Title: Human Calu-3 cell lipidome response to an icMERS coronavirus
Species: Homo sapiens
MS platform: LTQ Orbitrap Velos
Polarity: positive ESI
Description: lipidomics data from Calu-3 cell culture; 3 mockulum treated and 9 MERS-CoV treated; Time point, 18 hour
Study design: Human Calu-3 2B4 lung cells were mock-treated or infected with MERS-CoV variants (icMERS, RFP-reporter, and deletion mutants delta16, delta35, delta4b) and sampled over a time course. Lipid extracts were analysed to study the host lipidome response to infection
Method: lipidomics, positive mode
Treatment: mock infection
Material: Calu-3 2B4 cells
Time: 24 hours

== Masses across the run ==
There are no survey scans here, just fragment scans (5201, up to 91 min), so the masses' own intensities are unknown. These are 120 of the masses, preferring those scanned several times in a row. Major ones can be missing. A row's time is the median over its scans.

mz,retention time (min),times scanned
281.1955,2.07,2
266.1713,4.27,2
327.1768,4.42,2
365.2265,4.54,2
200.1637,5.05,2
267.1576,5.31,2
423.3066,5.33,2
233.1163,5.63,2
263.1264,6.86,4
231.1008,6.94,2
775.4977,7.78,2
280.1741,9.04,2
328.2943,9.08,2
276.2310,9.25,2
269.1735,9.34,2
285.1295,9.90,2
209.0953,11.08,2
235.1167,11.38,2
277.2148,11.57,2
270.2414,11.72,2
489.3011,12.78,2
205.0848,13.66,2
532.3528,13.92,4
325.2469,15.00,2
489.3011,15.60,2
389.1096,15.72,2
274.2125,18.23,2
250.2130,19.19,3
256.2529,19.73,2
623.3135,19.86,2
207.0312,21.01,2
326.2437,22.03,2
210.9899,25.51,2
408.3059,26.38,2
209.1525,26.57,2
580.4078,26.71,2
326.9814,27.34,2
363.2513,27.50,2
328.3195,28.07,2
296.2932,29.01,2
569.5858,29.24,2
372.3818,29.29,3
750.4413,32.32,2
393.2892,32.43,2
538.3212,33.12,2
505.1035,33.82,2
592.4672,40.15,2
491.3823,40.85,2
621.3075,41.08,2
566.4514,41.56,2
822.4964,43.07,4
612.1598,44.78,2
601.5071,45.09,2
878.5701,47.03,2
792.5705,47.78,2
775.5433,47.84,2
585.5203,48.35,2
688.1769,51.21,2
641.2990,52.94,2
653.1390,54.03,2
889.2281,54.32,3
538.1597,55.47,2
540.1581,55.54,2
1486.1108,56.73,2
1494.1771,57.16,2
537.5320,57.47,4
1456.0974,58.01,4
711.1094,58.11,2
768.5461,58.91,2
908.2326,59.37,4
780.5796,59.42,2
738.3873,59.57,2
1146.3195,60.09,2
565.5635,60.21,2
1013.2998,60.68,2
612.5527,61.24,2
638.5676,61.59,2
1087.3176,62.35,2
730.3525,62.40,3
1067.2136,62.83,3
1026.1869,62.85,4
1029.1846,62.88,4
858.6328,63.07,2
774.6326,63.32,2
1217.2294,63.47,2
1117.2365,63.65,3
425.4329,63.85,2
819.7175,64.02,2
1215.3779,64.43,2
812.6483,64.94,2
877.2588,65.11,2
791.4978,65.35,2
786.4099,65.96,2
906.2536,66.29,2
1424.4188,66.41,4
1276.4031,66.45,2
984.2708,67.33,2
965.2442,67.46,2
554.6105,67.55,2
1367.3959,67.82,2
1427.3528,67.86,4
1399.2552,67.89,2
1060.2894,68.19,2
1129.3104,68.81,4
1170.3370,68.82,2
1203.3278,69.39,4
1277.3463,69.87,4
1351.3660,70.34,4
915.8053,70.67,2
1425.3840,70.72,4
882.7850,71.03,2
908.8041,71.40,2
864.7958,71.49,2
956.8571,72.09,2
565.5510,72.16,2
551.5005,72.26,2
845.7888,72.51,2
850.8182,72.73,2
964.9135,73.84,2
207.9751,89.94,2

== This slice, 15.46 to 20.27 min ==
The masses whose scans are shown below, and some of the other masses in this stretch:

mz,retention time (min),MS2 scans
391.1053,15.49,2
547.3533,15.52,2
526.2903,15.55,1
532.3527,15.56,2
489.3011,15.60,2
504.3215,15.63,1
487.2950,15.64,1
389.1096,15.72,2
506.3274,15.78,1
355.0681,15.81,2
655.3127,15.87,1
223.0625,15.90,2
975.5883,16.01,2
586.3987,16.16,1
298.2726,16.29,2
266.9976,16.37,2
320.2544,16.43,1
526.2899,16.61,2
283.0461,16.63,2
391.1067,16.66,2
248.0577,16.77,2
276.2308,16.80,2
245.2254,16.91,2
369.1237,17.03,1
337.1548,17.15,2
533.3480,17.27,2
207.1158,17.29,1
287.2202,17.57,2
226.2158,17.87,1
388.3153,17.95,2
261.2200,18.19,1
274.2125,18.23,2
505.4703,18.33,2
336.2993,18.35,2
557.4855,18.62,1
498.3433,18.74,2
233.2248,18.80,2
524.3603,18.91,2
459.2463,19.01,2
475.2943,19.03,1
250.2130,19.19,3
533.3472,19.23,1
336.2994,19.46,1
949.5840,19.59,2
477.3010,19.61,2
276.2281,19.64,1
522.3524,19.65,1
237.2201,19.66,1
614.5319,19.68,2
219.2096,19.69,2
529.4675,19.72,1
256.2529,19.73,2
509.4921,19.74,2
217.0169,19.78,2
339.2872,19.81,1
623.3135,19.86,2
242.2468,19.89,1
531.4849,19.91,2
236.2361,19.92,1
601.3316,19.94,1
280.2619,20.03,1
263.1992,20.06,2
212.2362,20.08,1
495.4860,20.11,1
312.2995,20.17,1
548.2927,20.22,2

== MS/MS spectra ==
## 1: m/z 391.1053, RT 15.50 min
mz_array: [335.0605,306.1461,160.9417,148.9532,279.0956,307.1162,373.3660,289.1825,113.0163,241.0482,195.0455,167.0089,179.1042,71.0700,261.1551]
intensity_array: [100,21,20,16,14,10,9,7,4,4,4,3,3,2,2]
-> Ranked ion formulas (unconfirmed): C17H19N4O5S+ 0.17.

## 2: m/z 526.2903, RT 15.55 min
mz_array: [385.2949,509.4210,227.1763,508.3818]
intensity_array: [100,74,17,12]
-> Tentative composition C27H45NO7P+. A better scan would help confirm this. Some main peaks are unassigned, so the spectrum may be mixed.

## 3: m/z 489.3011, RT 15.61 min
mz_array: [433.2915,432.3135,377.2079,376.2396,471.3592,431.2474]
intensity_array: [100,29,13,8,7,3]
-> Tentative composition C29H44O4P+. The selected precursor is its M+2 isotope peak.

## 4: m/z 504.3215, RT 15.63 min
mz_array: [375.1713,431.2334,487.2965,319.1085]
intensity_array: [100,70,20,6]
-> Tentative composition C29H47NO4P+.
Peak assignments: 487.2965: C29H44O4P+ (NH3 lost); 431.2334: C25H36O4P+ (C4H11N lost); 375.1713: C21H28O4P+; 319.1085: C17H20O4P+
Candidates for C29H43O4P [M+NH4]+, with the chance of each: CC(C)(C)c1cc2c(c(C(C)(C)C)c1)OP(=O)(O)Oc1c(cc(C(C)(C)C)cc1C(C)(C)C)C2 47%; none of these 53%

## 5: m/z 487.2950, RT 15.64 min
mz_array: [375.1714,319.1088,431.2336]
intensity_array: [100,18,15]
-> [M+H]+ of C29H43O4P; best candidate, uncertain: CC(C)(C)c1cc2c(c(C(C)(C)C)c1)OP(=O)(O)Oc1c(cc(C(C)(C)C)cc1C(C)(C)C)C2. Class: Organic phosphoric acids and derivatives.
Peak assignments: 431.2336: C25H36O4P+ (C4H8 lost); 375.1714: C21H28O4P+; 319.1088: C17H20O4P+
Candidates for C29H43O4P [M+H]+, with the chance of each: CC(C)(C)c1cc2c(c(C(C)(C)C)c1)OP(=O)(O)Oc1c(cc(C(C)(C)C)cc1C(C)(C)C)C2 53%; CC(C)(C)c1ccc2c(C(C)(C)C)c1Cc1c(C(C)(C)C)ccc(c1C(C)(C)C)OP(=O)(O)O2 4%; COP1(=O)Oc2c(cc(C(C)(C)C)cc2C(C)(C)C)-c2cc(C(C)(C)C)cc(C(C)(C)C)c2O1 4%; CC(C)(C)c1cc2c(c(C(C)(C)C)c1)Cc1c(cc(C(C)(C)C)cc1C(C)(C)C)OP(=O)(O)O2 4%; none of these 35%

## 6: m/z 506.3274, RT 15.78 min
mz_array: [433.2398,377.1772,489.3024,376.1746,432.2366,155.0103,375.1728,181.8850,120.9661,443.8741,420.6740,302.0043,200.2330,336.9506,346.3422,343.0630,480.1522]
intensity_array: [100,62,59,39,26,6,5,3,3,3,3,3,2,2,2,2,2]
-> Ranked ion formulas (unconfirmed): C23H49NNaO9+ 0.12. Precursor loses NH3 to 489.3024.

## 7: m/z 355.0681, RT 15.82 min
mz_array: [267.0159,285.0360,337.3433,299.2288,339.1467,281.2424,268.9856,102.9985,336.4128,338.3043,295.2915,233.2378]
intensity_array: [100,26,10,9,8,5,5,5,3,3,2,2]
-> Likely siloxane background ion. A better scan would help confirm this.

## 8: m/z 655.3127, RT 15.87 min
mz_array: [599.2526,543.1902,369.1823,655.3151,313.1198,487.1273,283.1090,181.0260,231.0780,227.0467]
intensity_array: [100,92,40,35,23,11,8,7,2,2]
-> Ranked ion formulas (unconfirmed): C40H44N2NaO5+ 0.19. Precursor loses C4H8 to 599.2526.

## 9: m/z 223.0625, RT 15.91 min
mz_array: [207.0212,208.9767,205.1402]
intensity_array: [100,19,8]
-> Likely siloxane background ion. A better scan would help confirm this.

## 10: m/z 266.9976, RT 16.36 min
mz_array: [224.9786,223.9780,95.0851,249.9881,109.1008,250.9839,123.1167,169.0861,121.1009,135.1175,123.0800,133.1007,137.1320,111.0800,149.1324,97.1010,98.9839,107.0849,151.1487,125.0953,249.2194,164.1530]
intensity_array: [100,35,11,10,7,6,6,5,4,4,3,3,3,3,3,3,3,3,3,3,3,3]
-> Unknown.

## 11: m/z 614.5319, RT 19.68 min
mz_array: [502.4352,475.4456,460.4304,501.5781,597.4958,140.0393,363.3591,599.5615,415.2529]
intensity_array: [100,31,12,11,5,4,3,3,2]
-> Tentative composition C36H72NO6+. A better scan would help confirm this.
Peak assignments: 502.4352: C33H58O3+•

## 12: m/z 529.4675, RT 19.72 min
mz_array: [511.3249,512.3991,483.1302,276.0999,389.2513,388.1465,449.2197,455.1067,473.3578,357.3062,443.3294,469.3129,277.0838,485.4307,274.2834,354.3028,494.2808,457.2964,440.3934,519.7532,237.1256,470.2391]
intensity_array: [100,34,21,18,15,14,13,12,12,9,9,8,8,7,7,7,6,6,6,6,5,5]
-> Tentative composition C32H62N2NaO2+. This ion alone may not settle the call. Some main peaks are unassigned, so the spectrum may be mixed.

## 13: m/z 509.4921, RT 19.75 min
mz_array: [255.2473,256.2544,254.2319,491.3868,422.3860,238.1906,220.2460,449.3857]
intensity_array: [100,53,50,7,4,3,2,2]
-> Tentative composition C32H63N2O2+. The selected precursor is its M+2 isotope peak.

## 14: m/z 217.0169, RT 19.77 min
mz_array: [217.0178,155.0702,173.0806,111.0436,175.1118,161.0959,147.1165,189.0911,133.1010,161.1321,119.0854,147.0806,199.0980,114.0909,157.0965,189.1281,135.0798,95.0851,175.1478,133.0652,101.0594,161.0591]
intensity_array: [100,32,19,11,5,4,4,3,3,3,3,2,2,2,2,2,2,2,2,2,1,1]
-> Not annotated.

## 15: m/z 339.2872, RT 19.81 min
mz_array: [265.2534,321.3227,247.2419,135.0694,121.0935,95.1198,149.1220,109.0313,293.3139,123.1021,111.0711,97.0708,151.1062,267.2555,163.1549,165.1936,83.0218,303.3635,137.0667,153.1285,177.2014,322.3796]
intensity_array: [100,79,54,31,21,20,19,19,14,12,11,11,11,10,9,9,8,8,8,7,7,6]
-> Ion formula C21H39O3+; adduct and structure open. Some main peaks are unassigned, so the spectrum may be mixed.

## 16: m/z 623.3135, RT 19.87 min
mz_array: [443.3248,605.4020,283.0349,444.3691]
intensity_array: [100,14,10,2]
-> Tentatively the lipid LPI 18:0 (C27H53O12P, [M+Na]+). A better scan would help confirm this.
Peak assignments: 443.3248: C23H49NaO4P+

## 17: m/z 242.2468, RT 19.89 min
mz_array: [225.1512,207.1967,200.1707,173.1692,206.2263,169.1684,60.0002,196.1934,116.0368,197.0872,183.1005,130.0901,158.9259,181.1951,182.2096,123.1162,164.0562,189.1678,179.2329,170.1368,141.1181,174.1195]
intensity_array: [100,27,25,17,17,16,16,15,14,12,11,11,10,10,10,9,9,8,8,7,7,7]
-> Tentative composition C15H32NO+. A better scan would help confirm this. Some main peaks are unassigned, so the spectrum may be mixed.

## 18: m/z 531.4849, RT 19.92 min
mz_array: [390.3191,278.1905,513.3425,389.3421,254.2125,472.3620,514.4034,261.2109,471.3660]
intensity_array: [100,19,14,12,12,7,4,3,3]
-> Tentative composition C34H63N2O2+. This ion alone may not settle the call. Some main peaks are unassigned, so the spectrum may be mixed.

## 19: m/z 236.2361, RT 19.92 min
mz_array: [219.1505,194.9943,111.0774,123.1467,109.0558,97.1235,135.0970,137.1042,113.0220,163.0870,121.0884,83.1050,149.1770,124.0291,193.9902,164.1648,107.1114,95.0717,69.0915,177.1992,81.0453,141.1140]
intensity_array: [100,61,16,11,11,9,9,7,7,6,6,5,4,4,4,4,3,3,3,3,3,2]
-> Tentative composition C16H30N+. A better scan would help confirm this. Some main peaks are unassigned, so the spectrum may be mixed.

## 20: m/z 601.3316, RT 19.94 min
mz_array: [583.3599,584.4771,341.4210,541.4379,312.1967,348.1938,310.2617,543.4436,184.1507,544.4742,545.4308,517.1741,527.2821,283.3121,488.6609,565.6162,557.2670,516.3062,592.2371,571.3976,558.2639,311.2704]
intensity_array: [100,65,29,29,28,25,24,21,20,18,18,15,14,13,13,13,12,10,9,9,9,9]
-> Elutes with scan 16, and the two masses fit one molecule, C27H53O12P, as [M+Na]+ there and [M+H]+ here. So this ion is probably C27H54O12P+.

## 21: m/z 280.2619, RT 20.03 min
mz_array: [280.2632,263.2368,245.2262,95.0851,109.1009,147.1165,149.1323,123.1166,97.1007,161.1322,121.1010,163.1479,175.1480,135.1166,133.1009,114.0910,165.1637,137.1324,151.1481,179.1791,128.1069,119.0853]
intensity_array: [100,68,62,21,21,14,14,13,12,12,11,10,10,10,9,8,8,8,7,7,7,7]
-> Ion C18H34NO+, likely [M+H]+ of C18H33NO; structure open.
Peak assignments: 280.2632: C18H34NO+ (precursor); 263.2368: C18H31O+ (NH3 lost); 245.2262: C18H29+ (H2O + NH3 lost); 179.1791: C13H23+; 165.1637: C12H21+; 163.1479: C12H19+; 151.1481: C11H19+; 149.1323: C11H17+; 147.1165: C11H15+; 137.1324: C10H17+; 135.1166: C10H15+; 133.1009: C10H13+; 128.1069: C7H14NO+; 123.1166: C9H15+; 121.1010: C9H13+; 119.0853: C9H11+; 114.0910: C6H12NO+; 109.1009: C8H13+; 97.1007: C7H13+; 95.0851: C7H11+

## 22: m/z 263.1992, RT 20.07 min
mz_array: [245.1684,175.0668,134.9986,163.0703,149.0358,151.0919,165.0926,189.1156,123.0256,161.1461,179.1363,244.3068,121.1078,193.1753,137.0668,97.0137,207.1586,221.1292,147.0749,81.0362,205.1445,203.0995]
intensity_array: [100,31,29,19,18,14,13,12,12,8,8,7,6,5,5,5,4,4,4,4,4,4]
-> Ion formula C17H27O2+; adduct and structure open. A better scan would help confirm this. Some main peaks are unassigned, so the spectrum may be mixed.

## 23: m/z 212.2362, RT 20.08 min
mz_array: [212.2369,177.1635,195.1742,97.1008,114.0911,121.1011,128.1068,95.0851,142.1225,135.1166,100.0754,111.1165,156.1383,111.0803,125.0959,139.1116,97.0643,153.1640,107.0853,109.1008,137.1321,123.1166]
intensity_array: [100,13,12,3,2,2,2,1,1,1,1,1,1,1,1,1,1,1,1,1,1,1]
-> Low-mass fragments fit 153.1640 C11H21+, 111.1165 C8H15+, 97.1008 C7H13+.

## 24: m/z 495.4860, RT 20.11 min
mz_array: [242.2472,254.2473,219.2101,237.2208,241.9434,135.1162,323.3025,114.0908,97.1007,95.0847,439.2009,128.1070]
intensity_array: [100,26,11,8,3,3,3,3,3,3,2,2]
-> Tentative composition C31H63N2O2+.
Peak assignments: 254.2473: C16H32NO+; 242.2472: C15H32NO+; 237.2208: C16H29O+; 219.2101: C16H27+
Candidates for C31H62N2O2 [M+H]+, with the chance of each: N-[(pentadecanoylamino)methyl]pentadecanamide, CCCCCCCCCCCCCCC(=O)NCNC(=O)CCCCCCCCCCCCCC 24%; none of these 76%

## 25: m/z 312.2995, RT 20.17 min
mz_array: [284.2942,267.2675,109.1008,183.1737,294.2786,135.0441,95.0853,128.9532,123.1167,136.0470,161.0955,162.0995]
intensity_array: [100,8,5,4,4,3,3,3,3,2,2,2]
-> Ranked ion formulas (unconfirmed): C18H38N3O+ 0.38. Low-mass fragments fit 109.1008 C8H13+.

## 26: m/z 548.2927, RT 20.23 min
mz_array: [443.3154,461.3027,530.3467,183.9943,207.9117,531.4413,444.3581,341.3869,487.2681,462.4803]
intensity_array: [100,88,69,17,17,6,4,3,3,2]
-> Ion formula C24H48NNaO9P+; adduct and structure open. A better scan would help confirm this.

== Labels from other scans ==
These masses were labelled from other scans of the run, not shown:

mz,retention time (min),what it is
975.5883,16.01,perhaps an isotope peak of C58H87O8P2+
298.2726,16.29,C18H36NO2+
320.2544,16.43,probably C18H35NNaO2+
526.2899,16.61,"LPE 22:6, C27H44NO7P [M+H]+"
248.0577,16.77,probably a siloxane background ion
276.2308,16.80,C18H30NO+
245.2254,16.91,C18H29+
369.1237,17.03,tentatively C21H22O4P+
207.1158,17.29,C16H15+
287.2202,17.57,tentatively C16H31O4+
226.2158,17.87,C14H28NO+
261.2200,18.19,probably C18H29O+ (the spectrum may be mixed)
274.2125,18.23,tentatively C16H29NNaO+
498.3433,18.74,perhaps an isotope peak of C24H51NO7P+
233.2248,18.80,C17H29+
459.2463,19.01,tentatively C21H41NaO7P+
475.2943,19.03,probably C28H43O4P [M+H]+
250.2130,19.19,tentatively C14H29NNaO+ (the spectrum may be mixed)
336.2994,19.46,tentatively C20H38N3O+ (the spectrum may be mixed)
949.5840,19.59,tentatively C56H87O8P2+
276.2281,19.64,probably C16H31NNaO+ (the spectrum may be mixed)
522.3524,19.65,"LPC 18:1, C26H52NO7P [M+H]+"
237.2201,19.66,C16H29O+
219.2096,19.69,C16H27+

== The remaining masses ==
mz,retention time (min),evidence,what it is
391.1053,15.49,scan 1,unknown
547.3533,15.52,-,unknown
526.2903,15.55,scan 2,tentatively C27H45NO7P+ (the spectrum may be mixed)
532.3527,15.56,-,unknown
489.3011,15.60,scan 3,perhaps an isotope peak of C29H44O4P+
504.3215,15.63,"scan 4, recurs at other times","tentatively C29H47NO4P+ (perhaps background, or a peak's tail)"
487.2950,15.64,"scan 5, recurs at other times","tentatively CC(C)(C)c1cc2c(c(C(C)(C)C)c1)OP(=O)(O)Oc1c(cc(C(C)(C)C)cc1C(C)(C)C)C2, C29H43O4P [M+H]+, usually a lab contaminant (perhaps background, or a peak's tail)"
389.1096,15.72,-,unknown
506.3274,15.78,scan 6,unknown
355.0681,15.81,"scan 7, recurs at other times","probably a siloxane background ion (perhaps background, or a peak's tail)"
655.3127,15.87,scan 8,unknown
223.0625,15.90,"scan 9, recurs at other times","probably a siloxane background ion (perhaps background, or a peak's tail)"
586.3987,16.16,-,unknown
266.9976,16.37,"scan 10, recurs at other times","unknown (perhaps background, or a peak's tail)"
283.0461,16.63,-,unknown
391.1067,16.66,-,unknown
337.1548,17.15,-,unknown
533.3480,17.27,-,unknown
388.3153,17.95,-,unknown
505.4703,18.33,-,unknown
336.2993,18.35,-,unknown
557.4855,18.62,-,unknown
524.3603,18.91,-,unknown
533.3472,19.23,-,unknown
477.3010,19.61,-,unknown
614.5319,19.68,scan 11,tentatively C36H72NO6+
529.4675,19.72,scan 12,tentatively C32H62N2NaO2+ (the spectrum may be mixed)
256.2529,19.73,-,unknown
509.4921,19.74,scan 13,perhaps an isotope peak of C32H63N2O2+
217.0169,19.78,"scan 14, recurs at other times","unknown (perhaps background, or a peak's tail)"
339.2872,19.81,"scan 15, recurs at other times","probably C21H39O3+ (the spectrum may be mixed) (perhaps background, or a peak's tail)"
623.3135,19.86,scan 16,"tentatively LPI 18:0, C27H53O12P [M+Na]+"
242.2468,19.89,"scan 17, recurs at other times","tentatively C15H32NO+ (the spectrum may be mixed) (perhaps background, or a peak's tail)"
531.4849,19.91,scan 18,tentatively C34H63N2O2+ (the spectrum may be mixed)
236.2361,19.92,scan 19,tentatively C16H30N+ (the spectrum may be mixed)
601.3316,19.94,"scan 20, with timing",probably [M+H]+ of the molecule that gives 623.3135 (tentatively LPI 18:0)
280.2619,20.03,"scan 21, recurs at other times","probably C18H33NO [M+H]+ (perhaps background, or a peak's tail)"
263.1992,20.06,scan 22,probably C17H27O2+ (the spectrum may be mixed)
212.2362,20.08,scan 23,unknown
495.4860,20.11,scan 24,tentatively C31H63N2O2+
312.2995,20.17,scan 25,unknown
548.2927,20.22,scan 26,probably C24H48NNaO9P+

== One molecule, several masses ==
- At 19.86 min, 2 masses probably come from one molecule, tentatively LPI 18:0 (C27H53O12P): 623.3135 [M+Na]+ and 601.3316 [M+H]+.